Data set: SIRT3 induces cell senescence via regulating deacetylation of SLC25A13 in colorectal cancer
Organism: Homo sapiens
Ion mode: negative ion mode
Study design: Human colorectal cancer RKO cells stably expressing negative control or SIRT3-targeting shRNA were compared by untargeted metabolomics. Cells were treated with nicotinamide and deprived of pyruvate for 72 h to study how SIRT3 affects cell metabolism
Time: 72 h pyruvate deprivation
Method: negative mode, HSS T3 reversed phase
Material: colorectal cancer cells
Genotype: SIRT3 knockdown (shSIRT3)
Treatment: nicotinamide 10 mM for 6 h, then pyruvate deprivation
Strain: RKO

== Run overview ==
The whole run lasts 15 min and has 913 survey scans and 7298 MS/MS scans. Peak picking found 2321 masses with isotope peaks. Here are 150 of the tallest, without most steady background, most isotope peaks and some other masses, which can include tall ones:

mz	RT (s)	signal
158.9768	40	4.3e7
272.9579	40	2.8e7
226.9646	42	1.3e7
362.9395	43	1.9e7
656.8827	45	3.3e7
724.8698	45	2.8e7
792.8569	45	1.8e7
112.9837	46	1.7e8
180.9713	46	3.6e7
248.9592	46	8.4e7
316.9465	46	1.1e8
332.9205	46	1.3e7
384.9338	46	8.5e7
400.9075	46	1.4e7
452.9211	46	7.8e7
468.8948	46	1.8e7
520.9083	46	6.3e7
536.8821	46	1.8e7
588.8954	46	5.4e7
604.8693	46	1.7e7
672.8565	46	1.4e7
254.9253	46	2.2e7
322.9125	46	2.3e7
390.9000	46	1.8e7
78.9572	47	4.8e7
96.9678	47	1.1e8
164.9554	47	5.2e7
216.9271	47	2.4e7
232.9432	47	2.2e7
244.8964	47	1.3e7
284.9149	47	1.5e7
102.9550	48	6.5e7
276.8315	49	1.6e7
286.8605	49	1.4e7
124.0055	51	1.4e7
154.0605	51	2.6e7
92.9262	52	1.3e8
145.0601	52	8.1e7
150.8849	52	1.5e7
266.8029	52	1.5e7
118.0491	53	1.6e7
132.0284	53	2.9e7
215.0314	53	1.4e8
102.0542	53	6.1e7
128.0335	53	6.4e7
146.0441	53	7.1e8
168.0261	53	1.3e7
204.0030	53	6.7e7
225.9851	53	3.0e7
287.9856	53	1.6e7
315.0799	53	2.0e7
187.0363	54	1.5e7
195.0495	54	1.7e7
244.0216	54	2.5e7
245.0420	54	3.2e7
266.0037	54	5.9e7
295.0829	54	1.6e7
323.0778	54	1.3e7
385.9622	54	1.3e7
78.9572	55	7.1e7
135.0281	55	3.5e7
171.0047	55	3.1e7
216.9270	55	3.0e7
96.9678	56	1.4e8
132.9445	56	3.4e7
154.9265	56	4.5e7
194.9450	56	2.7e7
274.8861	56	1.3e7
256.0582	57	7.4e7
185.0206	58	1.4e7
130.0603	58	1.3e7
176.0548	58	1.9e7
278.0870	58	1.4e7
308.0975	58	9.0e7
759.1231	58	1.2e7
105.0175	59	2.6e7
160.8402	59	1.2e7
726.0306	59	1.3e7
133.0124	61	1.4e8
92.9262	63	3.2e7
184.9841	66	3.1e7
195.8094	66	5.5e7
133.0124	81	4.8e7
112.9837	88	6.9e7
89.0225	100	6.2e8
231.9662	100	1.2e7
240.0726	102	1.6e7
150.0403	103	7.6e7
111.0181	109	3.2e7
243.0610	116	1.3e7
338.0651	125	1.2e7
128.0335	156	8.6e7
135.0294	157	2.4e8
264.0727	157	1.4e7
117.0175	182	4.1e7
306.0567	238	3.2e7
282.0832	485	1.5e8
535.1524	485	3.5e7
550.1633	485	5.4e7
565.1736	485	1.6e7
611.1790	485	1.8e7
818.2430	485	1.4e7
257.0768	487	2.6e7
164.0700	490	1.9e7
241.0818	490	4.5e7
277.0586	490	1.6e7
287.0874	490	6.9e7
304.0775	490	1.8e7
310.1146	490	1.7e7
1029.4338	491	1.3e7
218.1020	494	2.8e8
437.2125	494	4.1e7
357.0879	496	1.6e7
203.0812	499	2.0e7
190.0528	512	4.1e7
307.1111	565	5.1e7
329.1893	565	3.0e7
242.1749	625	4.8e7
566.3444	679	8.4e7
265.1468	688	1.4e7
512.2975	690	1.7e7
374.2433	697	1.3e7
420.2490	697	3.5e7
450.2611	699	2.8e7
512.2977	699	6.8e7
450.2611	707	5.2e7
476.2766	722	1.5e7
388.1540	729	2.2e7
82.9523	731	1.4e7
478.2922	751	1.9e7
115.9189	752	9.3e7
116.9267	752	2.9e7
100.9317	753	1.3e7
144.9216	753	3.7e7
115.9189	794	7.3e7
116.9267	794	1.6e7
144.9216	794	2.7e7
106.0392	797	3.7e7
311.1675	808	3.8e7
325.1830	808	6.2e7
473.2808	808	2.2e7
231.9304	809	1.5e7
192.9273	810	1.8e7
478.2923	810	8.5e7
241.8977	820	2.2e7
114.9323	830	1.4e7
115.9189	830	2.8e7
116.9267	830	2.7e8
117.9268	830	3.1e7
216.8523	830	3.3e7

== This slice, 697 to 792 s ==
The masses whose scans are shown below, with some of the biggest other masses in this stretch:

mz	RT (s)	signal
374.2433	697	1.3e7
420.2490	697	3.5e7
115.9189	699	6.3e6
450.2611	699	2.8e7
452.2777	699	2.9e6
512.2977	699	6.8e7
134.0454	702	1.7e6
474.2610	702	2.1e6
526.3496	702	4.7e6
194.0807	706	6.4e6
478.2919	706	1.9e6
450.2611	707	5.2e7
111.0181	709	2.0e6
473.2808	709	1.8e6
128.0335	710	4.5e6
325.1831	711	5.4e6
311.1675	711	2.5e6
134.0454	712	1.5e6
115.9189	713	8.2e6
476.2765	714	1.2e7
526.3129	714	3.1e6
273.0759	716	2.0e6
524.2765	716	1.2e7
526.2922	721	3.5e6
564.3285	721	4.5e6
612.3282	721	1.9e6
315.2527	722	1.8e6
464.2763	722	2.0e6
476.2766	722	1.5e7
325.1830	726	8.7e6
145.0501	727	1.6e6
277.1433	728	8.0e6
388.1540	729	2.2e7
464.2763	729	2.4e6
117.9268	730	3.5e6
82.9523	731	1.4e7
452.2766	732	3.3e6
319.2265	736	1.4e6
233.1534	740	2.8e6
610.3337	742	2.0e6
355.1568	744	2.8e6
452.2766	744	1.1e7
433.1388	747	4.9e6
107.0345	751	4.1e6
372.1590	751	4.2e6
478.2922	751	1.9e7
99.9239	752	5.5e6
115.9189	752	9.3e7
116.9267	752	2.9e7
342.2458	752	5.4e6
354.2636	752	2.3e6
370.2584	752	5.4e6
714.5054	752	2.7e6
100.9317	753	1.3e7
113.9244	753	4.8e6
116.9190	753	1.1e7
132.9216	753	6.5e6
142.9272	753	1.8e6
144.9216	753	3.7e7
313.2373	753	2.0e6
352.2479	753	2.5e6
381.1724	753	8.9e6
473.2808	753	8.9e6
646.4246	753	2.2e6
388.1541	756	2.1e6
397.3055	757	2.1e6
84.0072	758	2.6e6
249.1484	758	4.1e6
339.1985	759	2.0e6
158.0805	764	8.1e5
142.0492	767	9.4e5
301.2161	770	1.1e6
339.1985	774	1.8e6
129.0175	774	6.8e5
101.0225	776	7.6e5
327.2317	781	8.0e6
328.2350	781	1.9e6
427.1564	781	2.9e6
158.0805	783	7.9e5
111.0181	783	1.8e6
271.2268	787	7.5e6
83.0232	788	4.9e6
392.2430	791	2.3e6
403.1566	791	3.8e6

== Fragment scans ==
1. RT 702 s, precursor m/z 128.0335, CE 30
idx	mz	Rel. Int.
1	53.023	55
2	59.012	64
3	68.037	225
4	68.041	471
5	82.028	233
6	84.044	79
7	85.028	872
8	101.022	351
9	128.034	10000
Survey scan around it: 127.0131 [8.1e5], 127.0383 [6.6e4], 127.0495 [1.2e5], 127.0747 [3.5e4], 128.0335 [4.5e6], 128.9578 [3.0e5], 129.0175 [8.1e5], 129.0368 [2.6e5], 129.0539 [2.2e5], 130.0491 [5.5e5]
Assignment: Precursor loses HCN to 101.022, HNCO to 85.028, CH2O2 to 82.028.

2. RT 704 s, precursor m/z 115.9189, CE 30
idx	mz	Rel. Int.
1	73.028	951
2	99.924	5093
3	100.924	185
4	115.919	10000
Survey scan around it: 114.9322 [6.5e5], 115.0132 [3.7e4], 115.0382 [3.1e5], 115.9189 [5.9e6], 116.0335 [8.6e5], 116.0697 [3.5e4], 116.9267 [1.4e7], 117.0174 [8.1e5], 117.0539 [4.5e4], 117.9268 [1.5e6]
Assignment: Likely inorganic or metal-containing ion. Estimated probability 0.80.

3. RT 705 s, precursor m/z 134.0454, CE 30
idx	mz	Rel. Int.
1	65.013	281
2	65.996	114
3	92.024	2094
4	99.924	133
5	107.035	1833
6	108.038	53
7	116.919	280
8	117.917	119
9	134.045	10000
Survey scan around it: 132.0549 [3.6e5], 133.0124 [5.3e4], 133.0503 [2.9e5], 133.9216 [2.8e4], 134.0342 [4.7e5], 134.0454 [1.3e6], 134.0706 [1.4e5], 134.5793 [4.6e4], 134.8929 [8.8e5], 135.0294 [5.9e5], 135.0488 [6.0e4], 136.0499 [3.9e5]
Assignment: Precursor loses HCN to 107.035.

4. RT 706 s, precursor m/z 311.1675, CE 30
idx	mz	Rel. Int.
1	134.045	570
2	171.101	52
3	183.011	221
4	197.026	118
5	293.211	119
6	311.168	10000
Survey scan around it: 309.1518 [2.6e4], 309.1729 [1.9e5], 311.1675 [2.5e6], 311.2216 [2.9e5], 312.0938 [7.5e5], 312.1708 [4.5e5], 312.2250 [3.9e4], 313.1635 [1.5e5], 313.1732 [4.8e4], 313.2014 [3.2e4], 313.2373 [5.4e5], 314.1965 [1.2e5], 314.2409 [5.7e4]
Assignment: The ion is C17H27O3S-.

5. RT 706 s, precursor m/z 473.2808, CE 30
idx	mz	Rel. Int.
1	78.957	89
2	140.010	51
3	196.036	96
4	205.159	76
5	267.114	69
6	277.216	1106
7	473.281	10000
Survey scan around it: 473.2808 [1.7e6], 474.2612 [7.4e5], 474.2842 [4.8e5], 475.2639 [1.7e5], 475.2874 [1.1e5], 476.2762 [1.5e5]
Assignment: The ion is C28H42O4P-. A better scan would help confirm this.

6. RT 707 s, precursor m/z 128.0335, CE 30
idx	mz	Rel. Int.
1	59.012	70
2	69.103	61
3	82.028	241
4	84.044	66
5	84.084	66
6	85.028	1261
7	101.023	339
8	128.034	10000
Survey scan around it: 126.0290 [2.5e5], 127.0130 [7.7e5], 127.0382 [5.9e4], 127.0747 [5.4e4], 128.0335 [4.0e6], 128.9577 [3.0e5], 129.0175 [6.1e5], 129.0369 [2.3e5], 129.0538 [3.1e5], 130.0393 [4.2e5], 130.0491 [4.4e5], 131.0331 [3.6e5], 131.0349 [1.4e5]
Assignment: Precursor loses HCN to 101.023, HNCO to 85.028, CH2O2 to 82.028.

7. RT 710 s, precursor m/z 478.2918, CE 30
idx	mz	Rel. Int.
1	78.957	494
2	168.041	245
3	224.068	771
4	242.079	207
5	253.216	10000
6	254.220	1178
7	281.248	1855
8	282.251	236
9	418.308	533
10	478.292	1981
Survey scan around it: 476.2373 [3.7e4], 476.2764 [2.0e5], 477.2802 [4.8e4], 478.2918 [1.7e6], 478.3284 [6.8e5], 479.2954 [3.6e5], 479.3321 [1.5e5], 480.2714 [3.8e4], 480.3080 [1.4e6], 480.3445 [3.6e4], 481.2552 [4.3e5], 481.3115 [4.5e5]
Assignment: C23H45NO7P-; most likely C23H46NO7P as [M-H]-. No structure assigned. Estimated probability 0.98. Class: Glycerophospholipids.
Fragment ions: m/z 478.292 precursor; m/z 281.248 C18H33O2-; m/z 253.216 C16H29O2-; m/z 224.068 C7H15NO5P-

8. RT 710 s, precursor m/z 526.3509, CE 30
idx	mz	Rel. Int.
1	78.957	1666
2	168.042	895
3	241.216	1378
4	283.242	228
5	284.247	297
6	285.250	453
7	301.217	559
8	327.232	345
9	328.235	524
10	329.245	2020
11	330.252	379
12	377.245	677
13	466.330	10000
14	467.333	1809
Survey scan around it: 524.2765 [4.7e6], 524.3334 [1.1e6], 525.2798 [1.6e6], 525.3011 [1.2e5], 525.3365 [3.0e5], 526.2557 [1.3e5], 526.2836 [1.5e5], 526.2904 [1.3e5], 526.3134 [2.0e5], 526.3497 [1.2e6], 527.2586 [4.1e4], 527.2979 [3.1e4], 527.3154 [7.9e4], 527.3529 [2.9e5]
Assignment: C25H53NO8P-; most likely C24H52NO6P as [M+HCOO]-. No structure assigned.

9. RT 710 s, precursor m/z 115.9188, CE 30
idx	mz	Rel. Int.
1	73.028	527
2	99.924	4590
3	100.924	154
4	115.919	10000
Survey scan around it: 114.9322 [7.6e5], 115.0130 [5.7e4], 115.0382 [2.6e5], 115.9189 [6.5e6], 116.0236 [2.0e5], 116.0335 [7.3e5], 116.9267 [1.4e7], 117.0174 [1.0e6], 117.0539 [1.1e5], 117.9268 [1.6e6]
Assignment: Likely inorganic or metal-containing ion. A better scan would help confirm this. Estimated probability 0.78.

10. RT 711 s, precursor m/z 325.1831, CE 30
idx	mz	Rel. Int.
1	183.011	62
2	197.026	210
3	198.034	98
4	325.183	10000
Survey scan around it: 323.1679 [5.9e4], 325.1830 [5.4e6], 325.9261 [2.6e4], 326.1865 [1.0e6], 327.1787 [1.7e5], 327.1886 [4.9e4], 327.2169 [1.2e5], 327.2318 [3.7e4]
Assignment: C18H29O3S-; most likely C18H30O3S as [M-H]-. No structure assigned.

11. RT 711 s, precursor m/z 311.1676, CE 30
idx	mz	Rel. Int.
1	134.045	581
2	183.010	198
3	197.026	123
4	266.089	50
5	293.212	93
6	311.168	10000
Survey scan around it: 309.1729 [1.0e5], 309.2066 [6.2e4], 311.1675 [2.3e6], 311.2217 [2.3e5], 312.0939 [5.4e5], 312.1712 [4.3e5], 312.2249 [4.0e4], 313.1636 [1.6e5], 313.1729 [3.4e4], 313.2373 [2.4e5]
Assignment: The ion is C17H27O3S-.

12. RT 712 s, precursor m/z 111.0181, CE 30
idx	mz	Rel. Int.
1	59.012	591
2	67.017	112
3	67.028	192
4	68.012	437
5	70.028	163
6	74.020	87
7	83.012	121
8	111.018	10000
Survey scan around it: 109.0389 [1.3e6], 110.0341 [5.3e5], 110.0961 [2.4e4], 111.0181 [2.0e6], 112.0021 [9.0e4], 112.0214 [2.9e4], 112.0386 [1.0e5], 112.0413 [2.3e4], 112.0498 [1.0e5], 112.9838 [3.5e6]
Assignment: Precursor loses HNCO to 68.012, CO2 to 67.028.

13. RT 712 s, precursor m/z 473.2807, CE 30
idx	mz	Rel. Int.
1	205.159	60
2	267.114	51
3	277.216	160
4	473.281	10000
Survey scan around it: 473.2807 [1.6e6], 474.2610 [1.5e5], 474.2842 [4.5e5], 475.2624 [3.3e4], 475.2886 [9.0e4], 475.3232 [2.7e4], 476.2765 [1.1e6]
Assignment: The ion is C28H42O4P-. A better scan would help confirm this.

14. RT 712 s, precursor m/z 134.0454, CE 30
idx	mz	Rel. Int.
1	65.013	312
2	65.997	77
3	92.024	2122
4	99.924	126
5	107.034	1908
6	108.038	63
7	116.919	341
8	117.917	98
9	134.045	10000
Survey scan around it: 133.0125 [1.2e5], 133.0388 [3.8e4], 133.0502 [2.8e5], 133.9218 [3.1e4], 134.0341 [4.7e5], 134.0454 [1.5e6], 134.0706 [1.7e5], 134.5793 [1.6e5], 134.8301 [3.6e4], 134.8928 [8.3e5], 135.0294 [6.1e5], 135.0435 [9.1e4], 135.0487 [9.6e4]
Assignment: Precursor loses HCN to 107.034.

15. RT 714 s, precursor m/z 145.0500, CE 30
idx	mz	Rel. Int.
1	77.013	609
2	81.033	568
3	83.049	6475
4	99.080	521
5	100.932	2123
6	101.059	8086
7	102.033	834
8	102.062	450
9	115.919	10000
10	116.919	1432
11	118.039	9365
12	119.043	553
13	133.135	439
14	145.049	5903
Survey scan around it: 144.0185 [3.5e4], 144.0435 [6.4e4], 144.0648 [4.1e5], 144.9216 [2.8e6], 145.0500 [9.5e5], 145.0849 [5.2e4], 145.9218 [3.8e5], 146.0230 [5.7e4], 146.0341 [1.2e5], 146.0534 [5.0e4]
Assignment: The ion is C6H9O4-. Much of the strong signal is not assigned to this ion. The spectrum may be mixed.

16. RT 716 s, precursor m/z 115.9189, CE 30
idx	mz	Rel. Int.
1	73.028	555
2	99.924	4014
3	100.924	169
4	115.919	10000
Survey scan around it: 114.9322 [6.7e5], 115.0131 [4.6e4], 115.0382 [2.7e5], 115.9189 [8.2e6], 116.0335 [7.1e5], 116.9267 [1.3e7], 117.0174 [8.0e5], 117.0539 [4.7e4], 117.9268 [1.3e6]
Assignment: Likely inorganic or metal-containing ion. A better scan would help confirm this. Estimated probability 0.78.

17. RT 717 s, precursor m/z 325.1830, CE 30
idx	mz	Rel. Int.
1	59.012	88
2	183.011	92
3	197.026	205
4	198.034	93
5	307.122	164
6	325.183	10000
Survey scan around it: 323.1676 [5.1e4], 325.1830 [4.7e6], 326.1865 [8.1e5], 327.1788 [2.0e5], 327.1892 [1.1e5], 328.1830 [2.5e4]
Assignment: C18H29O3S-; most likely C18H30O3S as [M-H]-. No structure assigned. Estimated probability 0.81. Class: Benzene and substituted derivatives.
Fragment ions: m/z 325.183 precursor; m/z 198.034 C9H10O3S-•; m/z 197.026 C9H9O3S-; m/z 183.011 C8H7O3S-

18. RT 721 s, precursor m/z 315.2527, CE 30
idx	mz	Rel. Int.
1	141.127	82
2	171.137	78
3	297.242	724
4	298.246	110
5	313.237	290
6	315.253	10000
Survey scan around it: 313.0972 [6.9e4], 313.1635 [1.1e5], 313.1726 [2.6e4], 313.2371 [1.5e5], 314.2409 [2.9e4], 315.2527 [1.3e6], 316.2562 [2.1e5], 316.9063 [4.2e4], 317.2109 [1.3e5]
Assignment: C18H35O4-; most likely C18H36O4 as [M-H]-. No structure assigned. Estimated probability 0.95. Class: Fatty Acyls.
Structure candidates for C18H36O4 [M-H]-, most likely first: 0.22 9,12-dihydroxy stearic acid, CCCCCCC(O)CCC(O)CCCCCCCC(=O)O; 0.14 9,10-Dihydroxystearic acid, CCCCCCCCC(O)C(O)CCCCCCCC(=O)O; 0.09 7,10-dihydroxyoctadecanoic acid, CCCCCCCCC(O)CCC(O)CCCCCC(=O)O; 0.07 9,18-dihydroxyoctadecanoic acid, O=C(O)CCCCCCCC(O)CCCCCCCCCO; 0.05 10,11-dihydroxy stearic acid, CCCCCCCC(O)C(O)CCCCCCCCC(=O)O; 0.43 other
Fragment ions: m/z 315.253 precursor; m/z 297.242 C18H33O3- (H2O lost); m/z 171.137 C10H19O2-

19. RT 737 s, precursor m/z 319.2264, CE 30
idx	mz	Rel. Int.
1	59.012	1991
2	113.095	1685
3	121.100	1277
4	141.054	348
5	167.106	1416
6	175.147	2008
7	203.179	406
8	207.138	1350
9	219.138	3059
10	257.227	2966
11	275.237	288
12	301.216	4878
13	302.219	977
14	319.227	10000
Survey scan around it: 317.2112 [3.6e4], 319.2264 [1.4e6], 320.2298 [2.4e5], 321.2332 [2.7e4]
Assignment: Tentatively the lipid FA 20:4;O (C20H32O3, [M-H]-). Estimated probability 0.67.
Fragment ions: m/z 319.227 precursor; m/z 301.216 C20H29O2- (H2O lost); m/z 275.237 C19H31O- (CO2 lost); m/z 257.227 C19H29- (CH2O3 lost); m/z 219.138 C14H19O2-; m/z 207.138 C13H19O2-; m/z 203.179 C15H23-; m/z 175.147 C13H19-; m/z 167.106 C10H15O2-; m/z 141.054 C7H9O3-

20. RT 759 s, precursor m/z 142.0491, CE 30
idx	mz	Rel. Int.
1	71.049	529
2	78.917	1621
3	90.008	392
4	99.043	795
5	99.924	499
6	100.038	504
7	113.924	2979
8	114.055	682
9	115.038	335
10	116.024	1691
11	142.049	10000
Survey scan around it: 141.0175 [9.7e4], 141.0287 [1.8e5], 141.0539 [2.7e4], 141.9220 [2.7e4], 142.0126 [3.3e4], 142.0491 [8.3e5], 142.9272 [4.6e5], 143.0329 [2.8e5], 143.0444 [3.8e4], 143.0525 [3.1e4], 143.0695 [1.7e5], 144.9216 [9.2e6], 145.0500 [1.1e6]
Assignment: Precursor loses HCN to 115.038, CO to 114.055, C2H2O to 100.038, HNCO to 99.043.

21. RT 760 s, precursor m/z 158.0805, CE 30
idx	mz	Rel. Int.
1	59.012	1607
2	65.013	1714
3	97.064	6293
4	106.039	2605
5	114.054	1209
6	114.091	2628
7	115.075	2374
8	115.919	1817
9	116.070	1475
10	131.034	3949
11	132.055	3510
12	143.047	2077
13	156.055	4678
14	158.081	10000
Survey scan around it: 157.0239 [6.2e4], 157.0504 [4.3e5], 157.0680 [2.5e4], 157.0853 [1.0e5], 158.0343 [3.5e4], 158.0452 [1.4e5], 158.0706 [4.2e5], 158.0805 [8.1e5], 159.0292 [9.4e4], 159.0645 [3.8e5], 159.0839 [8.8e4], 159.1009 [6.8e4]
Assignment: Precursor loses C2H2O to 116.070, HNCO to 115.075, CO2 to 114.091.

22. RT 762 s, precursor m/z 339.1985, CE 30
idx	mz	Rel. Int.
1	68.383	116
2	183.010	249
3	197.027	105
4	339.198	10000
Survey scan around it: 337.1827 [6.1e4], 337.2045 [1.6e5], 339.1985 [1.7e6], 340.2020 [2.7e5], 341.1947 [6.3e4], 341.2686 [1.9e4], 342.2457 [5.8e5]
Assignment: C19H31O3S-; most likely C19H32O3S as [M-H]-. No structure assigned. Estimated probability 0.95. Class: Benzene and substituted derivatives.
Fragment ions: m/z 339.198 precursor; m/z 197.027 C9H9O3S-; m/z 183.010 C8H7O3S-

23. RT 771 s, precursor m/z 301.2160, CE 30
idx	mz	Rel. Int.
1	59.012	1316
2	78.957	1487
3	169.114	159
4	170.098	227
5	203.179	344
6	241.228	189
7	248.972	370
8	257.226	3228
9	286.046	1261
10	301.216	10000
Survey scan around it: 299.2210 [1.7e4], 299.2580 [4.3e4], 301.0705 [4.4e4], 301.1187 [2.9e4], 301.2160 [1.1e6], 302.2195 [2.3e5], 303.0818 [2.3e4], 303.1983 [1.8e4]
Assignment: Tentatively the lipid FA 20:5 (C20H30O2, [M-H]-).

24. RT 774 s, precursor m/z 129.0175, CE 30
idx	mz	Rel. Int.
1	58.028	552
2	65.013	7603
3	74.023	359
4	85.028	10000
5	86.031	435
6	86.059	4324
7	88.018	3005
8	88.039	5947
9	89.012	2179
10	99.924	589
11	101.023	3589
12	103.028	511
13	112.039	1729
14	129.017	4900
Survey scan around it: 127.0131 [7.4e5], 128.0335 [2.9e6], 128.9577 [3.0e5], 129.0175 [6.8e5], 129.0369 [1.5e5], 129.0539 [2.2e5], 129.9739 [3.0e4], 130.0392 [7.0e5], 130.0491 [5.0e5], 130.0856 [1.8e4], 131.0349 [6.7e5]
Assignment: Precursor loses CO to 101.023, CO2 to 85.028. The spectrum may be mixed.

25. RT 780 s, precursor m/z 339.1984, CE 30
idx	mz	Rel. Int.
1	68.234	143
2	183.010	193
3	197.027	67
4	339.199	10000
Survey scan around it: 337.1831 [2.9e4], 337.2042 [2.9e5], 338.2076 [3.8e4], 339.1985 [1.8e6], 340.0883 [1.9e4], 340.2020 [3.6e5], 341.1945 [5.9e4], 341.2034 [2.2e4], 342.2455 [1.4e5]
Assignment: C19H31O3S-; most likely C19H32O3S as [M-H]-. No structure assigned. Estimated probability 0.95. Class: Benzene and substituted derivatives.
Fragment ions: m/z 339.199 precursor; m/z 197.027 C9H9O3S-; m/z 183.010 C8H7O3S-

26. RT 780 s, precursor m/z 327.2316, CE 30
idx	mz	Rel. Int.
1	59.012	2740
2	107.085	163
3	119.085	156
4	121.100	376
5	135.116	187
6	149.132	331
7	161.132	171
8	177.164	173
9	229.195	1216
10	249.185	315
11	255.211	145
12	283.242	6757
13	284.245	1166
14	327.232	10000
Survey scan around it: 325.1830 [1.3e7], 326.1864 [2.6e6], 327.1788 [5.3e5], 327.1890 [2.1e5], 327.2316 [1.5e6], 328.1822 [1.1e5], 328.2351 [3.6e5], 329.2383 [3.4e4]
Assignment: Tentatively the lipid FA 22:6 (C22H32O2, [M-H]-). Estimated probability 0.51.
Fragment ions: m/z 327.232 precursor; m/z 283.242 C21H31- (CO2 lost); m/z 249.185 C16H25O2- (C6H6 lost); m/z 229.195 C17H25- (C5H6O2 lost); m/z 149.132 C11H17-

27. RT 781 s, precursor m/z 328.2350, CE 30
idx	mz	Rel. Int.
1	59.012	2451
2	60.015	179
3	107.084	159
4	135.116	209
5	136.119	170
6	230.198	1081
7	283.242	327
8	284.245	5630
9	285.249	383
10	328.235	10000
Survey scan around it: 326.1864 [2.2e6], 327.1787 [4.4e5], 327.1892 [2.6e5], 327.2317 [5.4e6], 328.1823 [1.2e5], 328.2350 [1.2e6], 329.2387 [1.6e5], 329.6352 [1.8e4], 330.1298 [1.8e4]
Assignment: The ion is C22H31O2-. The selected precursor is its M+1 isotope peak.

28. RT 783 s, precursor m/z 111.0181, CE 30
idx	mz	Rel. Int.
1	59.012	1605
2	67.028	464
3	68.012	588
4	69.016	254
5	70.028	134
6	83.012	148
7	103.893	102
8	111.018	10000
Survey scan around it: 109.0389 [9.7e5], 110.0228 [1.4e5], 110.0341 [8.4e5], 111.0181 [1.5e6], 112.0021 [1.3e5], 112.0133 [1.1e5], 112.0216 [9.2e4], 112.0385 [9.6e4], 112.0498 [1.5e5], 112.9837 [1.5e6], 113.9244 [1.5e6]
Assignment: Precursor loses HNCO to 68.012, CO2 to 67.028.

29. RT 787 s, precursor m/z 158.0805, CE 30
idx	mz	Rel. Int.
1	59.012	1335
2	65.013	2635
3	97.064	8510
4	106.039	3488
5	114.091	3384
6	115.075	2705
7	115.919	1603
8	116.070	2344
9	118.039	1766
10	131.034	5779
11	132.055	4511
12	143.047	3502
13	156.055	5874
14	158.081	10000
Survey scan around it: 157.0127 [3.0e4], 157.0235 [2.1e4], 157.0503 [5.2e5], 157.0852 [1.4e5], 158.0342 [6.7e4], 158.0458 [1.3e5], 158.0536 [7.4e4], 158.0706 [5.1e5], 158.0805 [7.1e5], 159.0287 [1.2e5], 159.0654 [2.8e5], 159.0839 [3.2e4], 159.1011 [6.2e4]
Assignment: Precursor loses HNCO to 115.075, CO2 to 114.091. The spectrum may be mixed.

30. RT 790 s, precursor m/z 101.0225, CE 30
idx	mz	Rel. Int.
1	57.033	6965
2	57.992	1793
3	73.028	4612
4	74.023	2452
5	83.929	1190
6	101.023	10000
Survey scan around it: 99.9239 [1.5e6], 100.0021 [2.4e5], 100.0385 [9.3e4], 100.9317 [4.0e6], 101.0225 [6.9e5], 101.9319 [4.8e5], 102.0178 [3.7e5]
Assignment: Precursor loses CO to 73.028, CO2 to 57.033. The spectrum may be mixed.

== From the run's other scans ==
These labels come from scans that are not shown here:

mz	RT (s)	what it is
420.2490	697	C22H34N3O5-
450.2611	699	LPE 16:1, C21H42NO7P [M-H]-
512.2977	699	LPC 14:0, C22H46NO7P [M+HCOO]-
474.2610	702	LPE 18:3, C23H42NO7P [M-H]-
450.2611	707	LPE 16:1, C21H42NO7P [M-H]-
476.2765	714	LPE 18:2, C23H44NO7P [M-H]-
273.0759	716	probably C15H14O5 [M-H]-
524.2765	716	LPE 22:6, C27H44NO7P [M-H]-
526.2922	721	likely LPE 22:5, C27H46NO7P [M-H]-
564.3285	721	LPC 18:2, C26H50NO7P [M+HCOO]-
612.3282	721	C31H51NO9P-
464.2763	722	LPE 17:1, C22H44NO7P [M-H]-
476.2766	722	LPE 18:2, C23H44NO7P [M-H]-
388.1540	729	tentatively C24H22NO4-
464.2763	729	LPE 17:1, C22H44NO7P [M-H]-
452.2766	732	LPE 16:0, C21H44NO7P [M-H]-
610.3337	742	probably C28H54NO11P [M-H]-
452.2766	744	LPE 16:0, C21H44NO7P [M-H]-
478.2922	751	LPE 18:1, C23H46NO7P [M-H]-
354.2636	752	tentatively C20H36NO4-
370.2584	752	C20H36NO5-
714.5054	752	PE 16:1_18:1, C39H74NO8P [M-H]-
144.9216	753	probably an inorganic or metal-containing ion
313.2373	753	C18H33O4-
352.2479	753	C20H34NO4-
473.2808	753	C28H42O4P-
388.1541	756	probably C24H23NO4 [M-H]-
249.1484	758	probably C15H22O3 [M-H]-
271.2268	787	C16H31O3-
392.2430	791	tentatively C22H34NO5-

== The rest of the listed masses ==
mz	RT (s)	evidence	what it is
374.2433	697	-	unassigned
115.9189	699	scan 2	probably an inorganic or metal-containing ion
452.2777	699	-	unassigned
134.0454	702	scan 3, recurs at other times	unassigned (perhaps background, or a peak's tail)
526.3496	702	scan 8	probably C24H52NO6P [M+HCOO]-
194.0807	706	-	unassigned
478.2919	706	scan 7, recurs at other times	probably C23H46NO7P [M-H]- (perhaps background, or a peak's tail)
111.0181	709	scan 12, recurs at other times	unassigned (perhaps background, or a peak's tail)
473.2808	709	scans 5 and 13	probably C28H42O4P-
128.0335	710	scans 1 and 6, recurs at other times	unassigned (perhaps background, or a peak's tail)
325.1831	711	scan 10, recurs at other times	probably C18H30O3S [M-H]- (perhaps background, or a peak's tail)
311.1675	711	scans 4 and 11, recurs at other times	probably C17H27O3S- (perhaps background, or a peak's tail)
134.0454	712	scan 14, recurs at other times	unassigned (perhaps background, or a peak's tail)
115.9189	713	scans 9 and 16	probably an inorganic or metal-containing ion
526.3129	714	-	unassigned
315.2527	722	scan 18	probably C18H36O4 [M-H]-
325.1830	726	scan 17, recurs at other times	probably C18H30O3S [M-H]- (perhaps background, or a peak's tail)
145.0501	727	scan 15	probably C6H9O4- (the spectrum may be mixed)
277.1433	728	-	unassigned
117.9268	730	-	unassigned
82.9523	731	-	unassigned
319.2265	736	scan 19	tentatively FA 20:4;O, C20H32O3 [M-H]-
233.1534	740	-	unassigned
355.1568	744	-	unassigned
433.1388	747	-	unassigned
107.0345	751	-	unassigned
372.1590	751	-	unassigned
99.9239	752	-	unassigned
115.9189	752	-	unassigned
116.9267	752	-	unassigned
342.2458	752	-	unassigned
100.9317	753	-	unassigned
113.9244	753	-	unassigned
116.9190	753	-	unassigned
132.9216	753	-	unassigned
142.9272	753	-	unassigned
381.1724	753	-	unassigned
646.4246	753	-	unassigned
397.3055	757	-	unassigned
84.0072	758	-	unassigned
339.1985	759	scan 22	probably C19H32O3S [M-H]-
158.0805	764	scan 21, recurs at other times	unassigned (perhaps background, or a peak's tail)
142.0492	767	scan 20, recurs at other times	unassigned (perhaps background, or a peak's tail)
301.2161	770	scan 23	tentatively FA 20:5, C20H30O2 [M-H]-
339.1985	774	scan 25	probably C19H32O3S [M-H]-
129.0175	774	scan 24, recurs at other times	unassigned (perhaps background, or a peak's tail)
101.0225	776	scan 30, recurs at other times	unassigned (perhaps background, or a peak's tail)
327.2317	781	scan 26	tentatively FA 22:6, C22H32O2 [M-H]-
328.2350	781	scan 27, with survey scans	probably an isotope peak of 327.2317
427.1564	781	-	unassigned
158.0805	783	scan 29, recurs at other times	unassigned (perhaps background, or a peak's tail)
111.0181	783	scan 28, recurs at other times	unassigned (perhaps background, or a peak's tail)
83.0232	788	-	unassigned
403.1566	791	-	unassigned